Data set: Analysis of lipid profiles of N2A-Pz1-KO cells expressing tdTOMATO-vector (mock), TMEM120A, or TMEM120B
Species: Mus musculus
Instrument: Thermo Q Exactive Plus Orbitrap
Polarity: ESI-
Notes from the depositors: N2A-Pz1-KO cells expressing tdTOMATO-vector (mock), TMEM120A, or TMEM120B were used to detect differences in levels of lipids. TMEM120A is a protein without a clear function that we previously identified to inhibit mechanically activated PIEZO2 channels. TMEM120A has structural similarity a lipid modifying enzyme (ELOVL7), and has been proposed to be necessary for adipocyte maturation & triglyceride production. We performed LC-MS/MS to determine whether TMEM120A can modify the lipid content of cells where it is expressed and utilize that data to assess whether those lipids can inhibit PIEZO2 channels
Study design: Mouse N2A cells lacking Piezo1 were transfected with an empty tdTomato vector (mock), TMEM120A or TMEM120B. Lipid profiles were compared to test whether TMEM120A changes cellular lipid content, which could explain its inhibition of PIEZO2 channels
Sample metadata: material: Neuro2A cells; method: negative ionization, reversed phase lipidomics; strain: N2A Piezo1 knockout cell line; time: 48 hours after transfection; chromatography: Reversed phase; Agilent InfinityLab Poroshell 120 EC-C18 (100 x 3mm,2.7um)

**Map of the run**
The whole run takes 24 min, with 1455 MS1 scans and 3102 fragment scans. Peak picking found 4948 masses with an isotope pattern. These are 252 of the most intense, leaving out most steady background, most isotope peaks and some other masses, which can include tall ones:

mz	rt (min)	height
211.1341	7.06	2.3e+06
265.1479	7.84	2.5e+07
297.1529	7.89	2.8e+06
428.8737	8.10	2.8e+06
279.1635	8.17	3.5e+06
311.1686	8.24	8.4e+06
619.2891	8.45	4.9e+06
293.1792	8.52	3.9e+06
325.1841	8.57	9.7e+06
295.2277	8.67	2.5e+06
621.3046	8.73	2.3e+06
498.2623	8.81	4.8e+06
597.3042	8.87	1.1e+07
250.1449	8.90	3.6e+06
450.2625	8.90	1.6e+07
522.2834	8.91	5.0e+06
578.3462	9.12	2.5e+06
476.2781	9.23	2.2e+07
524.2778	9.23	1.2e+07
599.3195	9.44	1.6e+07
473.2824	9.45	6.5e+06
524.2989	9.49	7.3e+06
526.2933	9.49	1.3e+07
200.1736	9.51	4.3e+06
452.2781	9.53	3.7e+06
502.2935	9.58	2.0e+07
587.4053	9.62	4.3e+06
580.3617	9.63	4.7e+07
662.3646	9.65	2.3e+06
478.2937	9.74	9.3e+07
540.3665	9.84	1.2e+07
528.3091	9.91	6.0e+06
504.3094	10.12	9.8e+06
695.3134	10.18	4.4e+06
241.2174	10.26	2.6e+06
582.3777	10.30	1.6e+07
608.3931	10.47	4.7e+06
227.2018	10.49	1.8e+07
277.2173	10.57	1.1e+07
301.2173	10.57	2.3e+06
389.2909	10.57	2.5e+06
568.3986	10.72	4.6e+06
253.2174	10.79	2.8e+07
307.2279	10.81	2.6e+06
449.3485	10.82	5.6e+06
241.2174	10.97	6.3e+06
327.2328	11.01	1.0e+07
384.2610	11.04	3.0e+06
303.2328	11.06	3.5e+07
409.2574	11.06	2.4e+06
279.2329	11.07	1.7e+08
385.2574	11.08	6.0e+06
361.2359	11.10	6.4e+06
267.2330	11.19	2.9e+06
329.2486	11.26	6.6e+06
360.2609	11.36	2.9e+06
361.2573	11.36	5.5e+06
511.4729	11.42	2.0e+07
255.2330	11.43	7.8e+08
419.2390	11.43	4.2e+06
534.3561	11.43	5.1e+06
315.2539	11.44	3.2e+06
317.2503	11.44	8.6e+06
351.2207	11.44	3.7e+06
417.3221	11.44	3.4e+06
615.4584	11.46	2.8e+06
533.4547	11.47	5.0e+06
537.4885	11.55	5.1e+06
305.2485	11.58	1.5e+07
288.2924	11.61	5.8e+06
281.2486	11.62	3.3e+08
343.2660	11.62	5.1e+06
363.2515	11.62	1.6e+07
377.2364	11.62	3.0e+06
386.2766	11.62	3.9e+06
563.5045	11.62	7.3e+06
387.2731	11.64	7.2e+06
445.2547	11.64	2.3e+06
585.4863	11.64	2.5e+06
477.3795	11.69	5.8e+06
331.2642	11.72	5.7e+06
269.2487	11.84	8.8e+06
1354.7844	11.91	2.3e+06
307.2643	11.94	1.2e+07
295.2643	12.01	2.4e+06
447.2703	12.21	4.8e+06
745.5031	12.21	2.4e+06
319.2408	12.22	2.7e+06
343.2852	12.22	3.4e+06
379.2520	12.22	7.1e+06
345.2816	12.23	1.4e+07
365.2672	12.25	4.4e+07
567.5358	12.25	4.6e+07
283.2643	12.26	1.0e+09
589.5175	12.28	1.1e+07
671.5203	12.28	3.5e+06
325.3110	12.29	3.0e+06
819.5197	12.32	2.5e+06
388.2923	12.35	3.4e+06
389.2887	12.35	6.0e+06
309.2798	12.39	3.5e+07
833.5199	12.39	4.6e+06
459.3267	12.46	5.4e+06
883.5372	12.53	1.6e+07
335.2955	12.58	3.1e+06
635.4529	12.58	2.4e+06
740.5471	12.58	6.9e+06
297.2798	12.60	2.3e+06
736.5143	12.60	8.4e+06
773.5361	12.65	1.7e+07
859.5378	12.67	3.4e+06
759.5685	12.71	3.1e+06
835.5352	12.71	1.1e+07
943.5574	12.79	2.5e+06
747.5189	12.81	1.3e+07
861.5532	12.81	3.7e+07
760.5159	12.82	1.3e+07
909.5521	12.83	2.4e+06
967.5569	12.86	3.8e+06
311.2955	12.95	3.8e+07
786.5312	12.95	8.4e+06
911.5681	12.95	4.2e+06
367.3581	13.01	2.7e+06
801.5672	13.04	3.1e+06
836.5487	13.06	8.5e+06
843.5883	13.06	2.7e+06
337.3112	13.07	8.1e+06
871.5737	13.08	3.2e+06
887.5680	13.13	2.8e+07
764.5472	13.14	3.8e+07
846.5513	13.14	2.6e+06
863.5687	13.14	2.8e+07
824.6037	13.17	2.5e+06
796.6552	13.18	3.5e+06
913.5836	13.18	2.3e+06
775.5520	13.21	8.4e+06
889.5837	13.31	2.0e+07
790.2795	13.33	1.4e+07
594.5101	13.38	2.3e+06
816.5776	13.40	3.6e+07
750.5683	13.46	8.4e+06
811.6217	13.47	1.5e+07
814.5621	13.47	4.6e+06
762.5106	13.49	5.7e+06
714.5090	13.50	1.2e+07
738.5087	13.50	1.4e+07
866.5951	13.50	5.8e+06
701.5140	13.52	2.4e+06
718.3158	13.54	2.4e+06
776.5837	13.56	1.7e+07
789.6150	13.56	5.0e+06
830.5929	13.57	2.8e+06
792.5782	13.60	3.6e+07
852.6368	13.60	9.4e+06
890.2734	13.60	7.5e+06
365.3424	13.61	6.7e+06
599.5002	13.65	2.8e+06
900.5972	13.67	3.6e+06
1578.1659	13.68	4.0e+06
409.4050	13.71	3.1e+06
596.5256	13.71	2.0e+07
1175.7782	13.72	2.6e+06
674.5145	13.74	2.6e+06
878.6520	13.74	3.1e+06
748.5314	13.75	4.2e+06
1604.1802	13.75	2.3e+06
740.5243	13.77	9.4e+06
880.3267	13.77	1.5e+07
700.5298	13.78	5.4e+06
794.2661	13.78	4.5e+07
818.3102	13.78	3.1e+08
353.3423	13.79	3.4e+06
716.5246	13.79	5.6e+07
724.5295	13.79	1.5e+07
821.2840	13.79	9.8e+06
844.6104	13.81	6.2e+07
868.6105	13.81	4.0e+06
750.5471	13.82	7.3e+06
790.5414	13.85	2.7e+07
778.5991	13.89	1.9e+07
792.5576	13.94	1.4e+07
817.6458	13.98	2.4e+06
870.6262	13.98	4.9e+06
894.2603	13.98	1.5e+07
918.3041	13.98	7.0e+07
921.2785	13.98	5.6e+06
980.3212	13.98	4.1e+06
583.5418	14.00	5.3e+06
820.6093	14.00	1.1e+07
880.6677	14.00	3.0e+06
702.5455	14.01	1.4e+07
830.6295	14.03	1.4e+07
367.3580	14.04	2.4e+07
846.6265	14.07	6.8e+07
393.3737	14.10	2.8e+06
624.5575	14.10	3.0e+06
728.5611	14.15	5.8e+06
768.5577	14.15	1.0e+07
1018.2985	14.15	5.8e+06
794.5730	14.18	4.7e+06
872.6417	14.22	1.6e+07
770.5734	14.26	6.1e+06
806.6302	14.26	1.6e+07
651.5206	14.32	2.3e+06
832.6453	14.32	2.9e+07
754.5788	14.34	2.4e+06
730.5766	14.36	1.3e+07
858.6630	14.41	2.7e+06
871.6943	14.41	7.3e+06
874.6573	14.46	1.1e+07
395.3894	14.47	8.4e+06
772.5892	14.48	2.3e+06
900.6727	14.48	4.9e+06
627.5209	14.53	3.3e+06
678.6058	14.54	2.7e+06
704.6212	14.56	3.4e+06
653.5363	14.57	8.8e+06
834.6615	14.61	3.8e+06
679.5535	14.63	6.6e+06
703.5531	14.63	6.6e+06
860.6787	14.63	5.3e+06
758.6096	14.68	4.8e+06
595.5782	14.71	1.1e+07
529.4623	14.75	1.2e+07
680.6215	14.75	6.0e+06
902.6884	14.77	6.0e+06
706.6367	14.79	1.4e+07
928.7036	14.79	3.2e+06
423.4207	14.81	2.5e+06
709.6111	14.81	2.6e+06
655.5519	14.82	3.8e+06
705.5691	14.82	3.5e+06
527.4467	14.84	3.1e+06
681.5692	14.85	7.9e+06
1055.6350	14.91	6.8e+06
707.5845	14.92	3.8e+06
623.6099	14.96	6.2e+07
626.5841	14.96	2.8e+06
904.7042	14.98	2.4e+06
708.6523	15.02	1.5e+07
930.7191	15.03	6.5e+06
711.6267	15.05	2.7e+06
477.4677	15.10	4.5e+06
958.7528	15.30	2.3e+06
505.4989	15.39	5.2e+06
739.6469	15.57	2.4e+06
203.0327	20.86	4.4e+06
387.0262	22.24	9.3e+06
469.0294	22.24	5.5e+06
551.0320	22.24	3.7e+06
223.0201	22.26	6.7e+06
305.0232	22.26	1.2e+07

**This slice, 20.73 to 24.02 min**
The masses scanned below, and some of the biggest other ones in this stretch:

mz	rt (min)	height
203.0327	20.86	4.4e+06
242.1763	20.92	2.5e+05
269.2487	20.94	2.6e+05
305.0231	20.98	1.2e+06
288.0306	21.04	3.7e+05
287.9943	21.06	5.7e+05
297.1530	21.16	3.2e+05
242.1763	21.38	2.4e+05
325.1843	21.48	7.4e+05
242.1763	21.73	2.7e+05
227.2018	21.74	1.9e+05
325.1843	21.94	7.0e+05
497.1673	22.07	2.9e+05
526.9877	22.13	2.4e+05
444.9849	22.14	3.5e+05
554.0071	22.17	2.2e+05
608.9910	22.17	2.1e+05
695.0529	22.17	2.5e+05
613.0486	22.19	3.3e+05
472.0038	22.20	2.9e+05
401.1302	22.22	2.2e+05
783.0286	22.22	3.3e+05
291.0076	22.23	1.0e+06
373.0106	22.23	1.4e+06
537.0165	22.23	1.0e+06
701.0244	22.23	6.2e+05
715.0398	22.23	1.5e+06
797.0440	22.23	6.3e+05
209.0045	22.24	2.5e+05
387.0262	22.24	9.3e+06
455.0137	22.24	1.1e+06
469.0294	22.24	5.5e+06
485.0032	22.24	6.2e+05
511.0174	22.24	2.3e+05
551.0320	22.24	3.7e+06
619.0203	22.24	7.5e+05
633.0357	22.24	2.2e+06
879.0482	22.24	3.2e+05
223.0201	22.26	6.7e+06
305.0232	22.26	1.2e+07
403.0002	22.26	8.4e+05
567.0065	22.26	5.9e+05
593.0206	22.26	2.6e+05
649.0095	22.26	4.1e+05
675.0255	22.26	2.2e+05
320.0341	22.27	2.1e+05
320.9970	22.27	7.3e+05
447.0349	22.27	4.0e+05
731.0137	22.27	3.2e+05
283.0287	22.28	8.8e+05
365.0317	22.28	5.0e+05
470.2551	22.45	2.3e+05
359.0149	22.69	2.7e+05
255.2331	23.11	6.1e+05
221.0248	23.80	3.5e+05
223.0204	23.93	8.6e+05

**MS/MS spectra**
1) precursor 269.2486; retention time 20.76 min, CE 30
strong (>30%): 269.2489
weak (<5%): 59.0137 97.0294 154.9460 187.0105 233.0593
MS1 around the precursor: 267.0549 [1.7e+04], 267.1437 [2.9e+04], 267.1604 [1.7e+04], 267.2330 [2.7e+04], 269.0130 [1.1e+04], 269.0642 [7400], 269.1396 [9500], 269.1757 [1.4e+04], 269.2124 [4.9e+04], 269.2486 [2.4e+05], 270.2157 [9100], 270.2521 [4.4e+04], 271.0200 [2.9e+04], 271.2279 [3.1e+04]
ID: Ion formula probably C17H33O2-.

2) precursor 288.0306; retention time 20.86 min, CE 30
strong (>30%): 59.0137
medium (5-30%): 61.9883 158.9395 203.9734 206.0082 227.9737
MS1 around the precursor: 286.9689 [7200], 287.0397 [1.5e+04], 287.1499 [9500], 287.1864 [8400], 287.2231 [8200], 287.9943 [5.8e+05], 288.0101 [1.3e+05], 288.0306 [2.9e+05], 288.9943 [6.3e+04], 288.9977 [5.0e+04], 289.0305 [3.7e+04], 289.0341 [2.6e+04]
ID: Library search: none. Ranked ion formulas (unconfirmed): C9H10N3O6S- 0.91. Fragments with one fitting formula: 59.0137 C2H3O2-. The spectrum may be mixed.

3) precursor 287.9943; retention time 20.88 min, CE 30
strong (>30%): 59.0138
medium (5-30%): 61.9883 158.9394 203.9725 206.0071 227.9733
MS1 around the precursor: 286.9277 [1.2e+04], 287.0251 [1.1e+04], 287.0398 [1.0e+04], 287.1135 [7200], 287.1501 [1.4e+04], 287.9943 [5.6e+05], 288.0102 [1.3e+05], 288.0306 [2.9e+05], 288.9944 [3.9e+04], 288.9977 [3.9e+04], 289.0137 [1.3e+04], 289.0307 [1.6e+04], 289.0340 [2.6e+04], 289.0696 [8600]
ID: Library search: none. Ranked ion formulas (unconfirmed): C6H11NO8PS- 0.19. Fragments with one fitting formula: 59.0138 C2H3O2-.

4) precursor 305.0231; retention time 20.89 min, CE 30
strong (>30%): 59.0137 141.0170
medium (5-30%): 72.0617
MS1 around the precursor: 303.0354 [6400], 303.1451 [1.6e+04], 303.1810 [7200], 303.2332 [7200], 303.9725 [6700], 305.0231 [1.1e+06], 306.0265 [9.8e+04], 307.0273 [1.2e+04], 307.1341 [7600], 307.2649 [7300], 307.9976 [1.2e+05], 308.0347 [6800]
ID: Reads as salt cluster ion (C8H12O8Na3-). (p = 0.96)

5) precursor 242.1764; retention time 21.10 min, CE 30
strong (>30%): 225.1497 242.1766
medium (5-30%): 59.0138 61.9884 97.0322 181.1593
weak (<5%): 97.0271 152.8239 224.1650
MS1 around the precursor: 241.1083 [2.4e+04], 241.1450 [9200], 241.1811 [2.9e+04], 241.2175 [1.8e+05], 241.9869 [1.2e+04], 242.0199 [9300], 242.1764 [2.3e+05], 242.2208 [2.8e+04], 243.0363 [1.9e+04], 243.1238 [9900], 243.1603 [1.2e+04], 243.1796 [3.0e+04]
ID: Ion formula C13H24NO3-; adduct and structure open. (p = 1.00) Likely class: Fatty Acyls.

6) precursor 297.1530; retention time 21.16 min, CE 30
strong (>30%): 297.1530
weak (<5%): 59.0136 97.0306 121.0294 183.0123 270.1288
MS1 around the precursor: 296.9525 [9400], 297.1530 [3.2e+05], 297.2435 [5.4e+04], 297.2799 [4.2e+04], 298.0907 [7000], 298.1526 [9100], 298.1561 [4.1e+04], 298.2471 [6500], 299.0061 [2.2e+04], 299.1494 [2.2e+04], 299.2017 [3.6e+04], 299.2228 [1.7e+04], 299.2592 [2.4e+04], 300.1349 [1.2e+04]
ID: C16H25O3S- fits the precursor's mass; [M-H]- of C16H26O3S. Structure not assigned.

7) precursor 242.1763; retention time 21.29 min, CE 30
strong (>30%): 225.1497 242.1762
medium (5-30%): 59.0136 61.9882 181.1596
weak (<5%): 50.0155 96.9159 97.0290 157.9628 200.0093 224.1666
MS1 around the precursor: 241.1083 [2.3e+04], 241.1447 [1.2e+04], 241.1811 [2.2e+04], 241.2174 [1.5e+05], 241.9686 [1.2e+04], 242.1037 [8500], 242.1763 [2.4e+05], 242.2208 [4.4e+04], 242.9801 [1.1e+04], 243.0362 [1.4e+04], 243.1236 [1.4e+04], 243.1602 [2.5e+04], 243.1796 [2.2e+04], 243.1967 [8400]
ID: Ion formula C13H24NO3-; adduct and structure open. (p = 1.00) Likely class: Fatty Acyls.

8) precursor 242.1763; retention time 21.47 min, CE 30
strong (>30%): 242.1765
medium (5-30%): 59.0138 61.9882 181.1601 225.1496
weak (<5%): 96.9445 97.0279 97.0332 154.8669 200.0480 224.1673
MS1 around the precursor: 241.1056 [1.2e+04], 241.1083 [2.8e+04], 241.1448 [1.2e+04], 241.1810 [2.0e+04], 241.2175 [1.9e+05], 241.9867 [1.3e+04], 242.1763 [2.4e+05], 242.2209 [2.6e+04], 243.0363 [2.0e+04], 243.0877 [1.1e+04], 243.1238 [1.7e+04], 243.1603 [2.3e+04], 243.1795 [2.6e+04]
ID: Ion formula C13H24NO3-; adduct and structure open. (p = 1.00)

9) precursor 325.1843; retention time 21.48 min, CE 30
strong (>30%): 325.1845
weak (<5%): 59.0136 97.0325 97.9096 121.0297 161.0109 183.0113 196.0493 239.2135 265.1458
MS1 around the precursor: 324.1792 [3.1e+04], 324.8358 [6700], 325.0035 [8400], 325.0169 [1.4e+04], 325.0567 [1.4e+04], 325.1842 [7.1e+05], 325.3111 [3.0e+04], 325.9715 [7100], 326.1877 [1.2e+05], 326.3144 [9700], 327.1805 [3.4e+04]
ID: Ion C18H29O3S-, likely [M-H]- of C18H30O3S; structure open. (p = 0.94)

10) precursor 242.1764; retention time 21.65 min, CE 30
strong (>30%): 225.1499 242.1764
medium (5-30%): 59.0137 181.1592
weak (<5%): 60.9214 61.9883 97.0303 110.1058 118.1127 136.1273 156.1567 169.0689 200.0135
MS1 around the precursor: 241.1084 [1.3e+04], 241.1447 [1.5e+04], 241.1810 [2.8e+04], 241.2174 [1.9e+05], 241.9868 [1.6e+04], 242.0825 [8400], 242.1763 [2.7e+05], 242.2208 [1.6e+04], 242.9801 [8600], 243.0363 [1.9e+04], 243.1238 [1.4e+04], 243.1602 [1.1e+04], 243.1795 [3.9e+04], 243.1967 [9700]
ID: Ion formula C13H24NO3-; adduct and structure open. (p = 1.00)

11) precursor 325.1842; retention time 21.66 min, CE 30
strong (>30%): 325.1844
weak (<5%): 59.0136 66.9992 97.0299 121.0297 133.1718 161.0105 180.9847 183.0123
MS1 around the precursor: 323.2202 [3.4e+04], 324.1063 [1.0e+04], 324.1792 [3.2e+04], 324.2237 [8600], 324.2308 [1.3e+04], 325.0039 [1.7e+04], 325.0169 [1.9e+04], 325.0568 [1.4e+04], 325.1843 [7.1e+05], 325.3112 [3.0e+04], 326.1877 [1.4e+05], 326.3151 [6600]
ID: Ion C18H29O3S-, likely [M-H]- of C18H30O3S; structure open. (p = 0.94).
Candidates for C18H30O3S [M-H]-, with the chance of each:
- 0.24 Dodecylbenzenesulfonic acid, CCCCCCCCCCCCc1ccc(S(=O)(=O)O)cc1
- 0.09 4-dodecan-3-ylbenzenesulfonic acid, CCCCCCCCCC(CC)c1ccc(S(=O)(=O)O)cc1
- 0.06 2-dodecylbenzenesulfonic acid, CCCCCCCCCCCCc1ccccc1S(=O)(=O)O
- 0.06 3-dodecylbenzenesulfonic acid, CCCCCCCCCCCCc1cccc(S(=O)(=O)O)c1
- 0.03 4-dodecan-6-ylbenzenesulfonic acid, CCCCCCC(CCCCC)c1ccc(S(=O)(=O)O)cc1
- 0.52 not listed

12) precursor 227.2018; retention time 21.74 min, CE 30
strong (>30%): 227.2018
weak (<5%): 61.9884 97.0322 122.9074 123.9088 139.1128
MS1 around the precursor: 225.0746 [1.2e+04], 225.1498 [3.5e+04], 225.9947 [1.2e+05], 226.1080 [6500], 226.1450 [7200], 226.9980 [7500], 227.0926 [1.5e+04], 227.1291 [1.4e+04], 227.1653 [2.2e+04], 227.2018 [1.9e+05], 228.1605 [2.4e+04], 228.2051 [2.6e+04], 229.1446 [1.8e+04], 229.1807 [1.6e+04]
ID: Ion formula C14H27O2-; adduct and structure open.

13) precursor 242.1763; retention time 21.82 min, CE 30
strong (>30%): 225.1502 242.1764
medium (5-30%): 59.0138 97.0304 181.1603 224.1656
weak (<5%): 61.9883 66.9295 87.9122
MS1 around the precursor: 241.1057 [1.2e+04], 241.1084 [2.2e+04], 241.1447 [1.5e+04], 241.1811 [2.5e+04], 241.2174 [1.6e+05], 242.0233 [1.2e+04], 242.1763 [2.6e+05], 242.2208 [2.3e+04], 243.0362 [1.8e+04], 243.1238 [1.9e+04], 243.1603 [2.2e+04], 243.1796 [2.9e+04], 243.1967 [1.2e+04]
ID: Ion formula C13H24NO3-; adduct and structure open. (p = 1.00) Likely class: Fatty Acyls.

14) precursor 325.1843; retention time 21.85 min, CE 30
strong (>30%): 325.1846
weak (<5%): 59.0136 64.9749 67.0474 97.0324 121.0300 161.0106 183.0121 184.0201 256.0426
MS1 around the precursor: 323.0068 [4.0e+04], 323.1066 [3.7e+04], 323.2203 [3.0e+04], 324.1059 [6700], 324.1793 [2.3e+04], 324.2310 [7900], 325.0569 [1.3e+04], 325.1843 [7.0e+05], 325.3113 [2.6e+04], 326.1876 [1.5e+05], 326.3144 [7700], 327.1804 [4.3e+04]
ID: Ion C18H29O3S-, likely [M-H]- of C18H30O3S; structure open. (p = 0.95)

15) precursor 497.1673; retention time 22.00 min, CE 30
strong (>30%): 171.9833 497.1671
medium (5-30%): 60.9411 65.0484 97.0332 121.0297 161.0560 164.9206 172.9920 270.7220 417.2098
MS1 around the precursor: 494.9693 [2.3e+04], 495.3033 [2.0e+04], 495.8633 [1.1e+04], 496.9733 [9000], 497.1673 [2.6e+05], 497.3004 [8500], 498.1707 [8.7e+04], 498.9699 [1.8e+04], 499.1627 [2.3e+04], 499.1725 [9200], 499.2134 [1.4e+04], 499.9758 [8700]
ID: Ion C24H33O7S2-, likely [M-H]- of C24H34O7S2; structure open. (p = 0.94). Likely class: Benzene and substituted derivatives.
Candidates for C24H34O7S2 [M-H]-, with the chance of each:
- 0.11 3-dodecyl-4-(4-sulfophenoxy)benzenesulfonic acid, CCCCCCCCCCCCc1cc(S(=O)(=O)O)ccc1Oc1ccc(S(=O)(=O)O)cc1
- 0.10 4-dodecyl-2-(4-sulfophenoxy)benzenesulfonic acid, CCCCCCCCCCCCc1ccc(S(=O)(=O)O)c(Oc2ccc(S(=O)(=O)O)cc2)c1
- 0.08 2-dodecyl-4-(4-sulfophenoxy)benzenesulfonic acid, CCCCCCCCCCCCc1cc(Oc2ccc(S(=O)(=O)O)cc2)ccc1S(=O)(=O)O
- 0.05 5-dodecyl-2-(4-sulfophenoxy)benzenesulfonic acid, CCCCCCCCCCCCc1ccc(Oc2ccc(S(=O)(=O)O)cc2)c(S(=O)(=O)O)c1
- 0.66 not listed

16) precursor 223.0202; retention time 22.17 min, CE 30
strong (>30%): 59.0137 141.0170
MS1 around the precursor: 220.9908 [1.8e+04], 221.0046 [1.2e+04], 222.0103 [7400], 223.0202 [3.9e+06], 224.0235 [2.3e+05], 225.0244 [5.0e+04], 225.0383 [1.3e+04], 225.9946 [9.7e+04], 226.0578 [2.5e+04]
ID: Reads as salt cluster ion (C6H9O6Na2-). (p = 0.97)

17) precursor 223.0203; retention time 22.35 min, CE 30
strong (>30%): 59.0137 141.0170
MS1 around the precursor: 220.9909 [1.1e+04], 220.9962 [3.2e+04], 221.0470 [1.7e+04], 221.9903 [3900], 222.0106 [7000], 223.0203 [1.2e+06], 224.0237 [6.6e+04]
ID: Reads as salt cluster ion (C6H9O6Na2-). (p = 0.97)

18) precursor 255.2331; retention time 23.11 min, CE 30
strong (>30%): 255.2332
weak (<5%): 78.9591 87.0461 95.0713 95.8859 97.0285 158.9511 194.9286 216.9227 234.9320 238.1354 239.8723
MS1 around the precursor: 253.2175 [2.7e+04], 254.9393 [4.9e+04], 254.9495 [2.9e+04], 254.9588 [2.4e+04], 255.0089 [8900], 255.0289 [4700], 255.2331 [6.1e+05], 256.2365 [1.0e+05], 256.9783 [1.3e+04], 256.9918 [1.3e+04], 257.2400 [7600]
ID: Ion formula probably C16H31O2-.

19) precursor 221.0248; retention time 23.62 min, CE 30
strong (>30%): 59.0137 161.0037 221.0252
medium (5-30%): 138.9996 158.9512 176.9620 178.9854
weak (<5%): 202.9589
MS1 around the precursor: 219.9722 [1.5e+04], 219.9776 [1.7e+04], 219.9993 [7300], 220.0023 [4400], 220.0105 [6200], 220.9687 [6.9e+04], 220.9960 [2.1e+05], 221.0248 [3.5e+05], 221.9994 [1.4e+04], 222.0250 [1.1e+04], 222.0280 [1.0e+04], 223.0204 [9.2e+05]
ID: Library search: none. No formula scored well. Precursor loses C2H4O2 to 161.0037. Fragments with one fitting formula: 59.0137 C2H3O2-.

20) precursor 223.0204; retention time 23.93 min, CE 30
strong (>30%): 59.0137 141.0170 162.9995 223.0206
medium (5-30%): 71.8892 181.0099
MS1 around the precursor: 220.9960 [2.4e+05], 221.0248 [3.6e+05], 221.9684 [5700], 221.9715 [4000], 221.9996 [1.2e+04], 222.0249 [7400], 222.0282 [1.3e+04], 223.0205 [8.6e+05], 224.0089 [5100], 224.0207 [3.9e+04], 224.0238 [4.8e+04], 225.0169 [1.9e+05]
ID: Reads as salt cluster ion (C6H9O6Na2-). (p = 0.96)

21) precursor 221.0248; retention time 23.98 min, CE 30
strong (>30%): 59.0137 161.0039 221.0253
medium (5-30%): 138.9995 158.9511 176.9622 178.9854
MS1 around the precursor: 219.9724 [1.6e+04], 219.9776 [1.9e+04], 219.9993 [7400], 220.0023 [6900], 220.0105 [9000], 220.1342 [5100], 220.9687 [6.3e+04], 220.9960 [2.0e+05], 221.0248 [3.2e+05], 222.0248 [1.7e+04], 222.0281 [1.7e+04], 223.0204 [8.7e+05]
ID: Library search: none. No formula scored well. Precursor loses C2H4O2 to 161.0039. Fragments with one fitting formula: 59.0137 C2H3O2-.

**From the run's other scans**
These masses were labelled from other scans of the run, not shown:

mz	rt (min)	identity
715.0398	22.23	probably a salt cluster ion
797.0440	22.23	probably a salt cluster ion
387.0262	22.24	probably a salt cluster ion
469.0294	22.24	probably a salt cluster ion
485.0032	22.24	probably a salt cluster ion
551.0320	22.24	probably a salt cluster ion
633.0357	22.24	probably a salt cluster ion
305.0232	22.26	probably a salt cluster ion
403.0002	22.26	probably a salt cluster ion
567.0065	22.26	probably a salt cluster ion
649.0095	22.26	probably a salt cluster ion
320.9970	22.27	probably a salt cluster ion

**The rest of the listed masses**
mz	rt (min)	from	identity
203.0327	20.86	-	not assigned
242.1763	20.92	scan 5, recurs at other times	C13H24NO3- (perhaps background, or a peak's tail)
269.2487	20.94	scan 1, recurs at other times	tentatively C17H33O2- (perhaps background, or a peak's tail)
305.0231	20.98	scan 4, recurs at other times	probably a salt cluster ion (perhaps background, or a peak's tail)
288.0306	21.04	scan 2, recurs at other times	not assigned (perhaps background, or a peak's tail)
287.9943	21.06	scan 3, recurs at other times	not assigned (perhaps background, or a peak's tail)
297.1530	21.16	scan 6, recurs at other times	probably C16H26O3S [M-H]- (perhaps background, or a peak's tail)
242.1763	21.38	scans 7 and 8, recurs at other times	C13H24NO3- (perhaps background, or a peak's tail)
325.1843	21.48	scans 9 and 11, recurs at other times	probably C18H30O3S [M-H]- (perhaps background, or a peak's tail)
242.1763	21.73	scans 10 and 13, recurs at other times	C13H24NO3- (perhaps background, or a peak's tail)
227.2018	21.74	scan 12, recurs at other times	probably C14H27O2- (perhaps background, or a peak's tail)
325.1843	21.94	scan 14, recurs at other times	probably C18H30O3S [M-H]- (perhaps background, or a peak's tail)
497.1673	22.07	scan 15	probably C24H34O7S2 [M-H]-
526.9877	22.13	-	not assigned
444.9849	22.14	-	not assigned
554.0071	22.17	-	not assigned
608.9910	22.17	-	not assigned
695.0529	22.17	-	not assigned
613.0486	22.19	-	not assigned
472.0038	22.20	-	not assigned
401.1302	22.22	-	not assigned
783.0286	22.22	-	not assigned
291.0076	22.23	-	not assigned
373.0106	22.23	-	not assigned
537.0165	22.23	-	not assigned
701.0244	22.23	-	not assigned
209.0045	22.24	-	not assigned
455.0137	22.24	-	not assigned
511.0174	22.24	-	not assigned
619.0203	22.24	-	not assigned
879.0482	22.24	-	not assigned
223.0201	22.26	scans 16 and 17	probably a salt cluster ion
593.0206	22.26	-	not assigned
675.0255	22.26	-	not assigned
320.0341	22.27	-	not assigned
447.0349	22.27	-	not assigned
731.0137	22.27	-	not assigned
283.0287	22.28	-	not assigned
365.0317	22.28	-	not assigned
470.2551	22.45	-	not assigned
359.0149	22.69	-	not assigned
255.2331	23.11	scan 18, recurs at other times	tentatively C16H31O2- (perhaps background, or a peak's tail)
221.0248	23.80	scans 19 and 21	not assigned
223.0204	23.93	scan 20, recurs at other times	probably a salt cluster ion (perhaps background, or a peak's tail)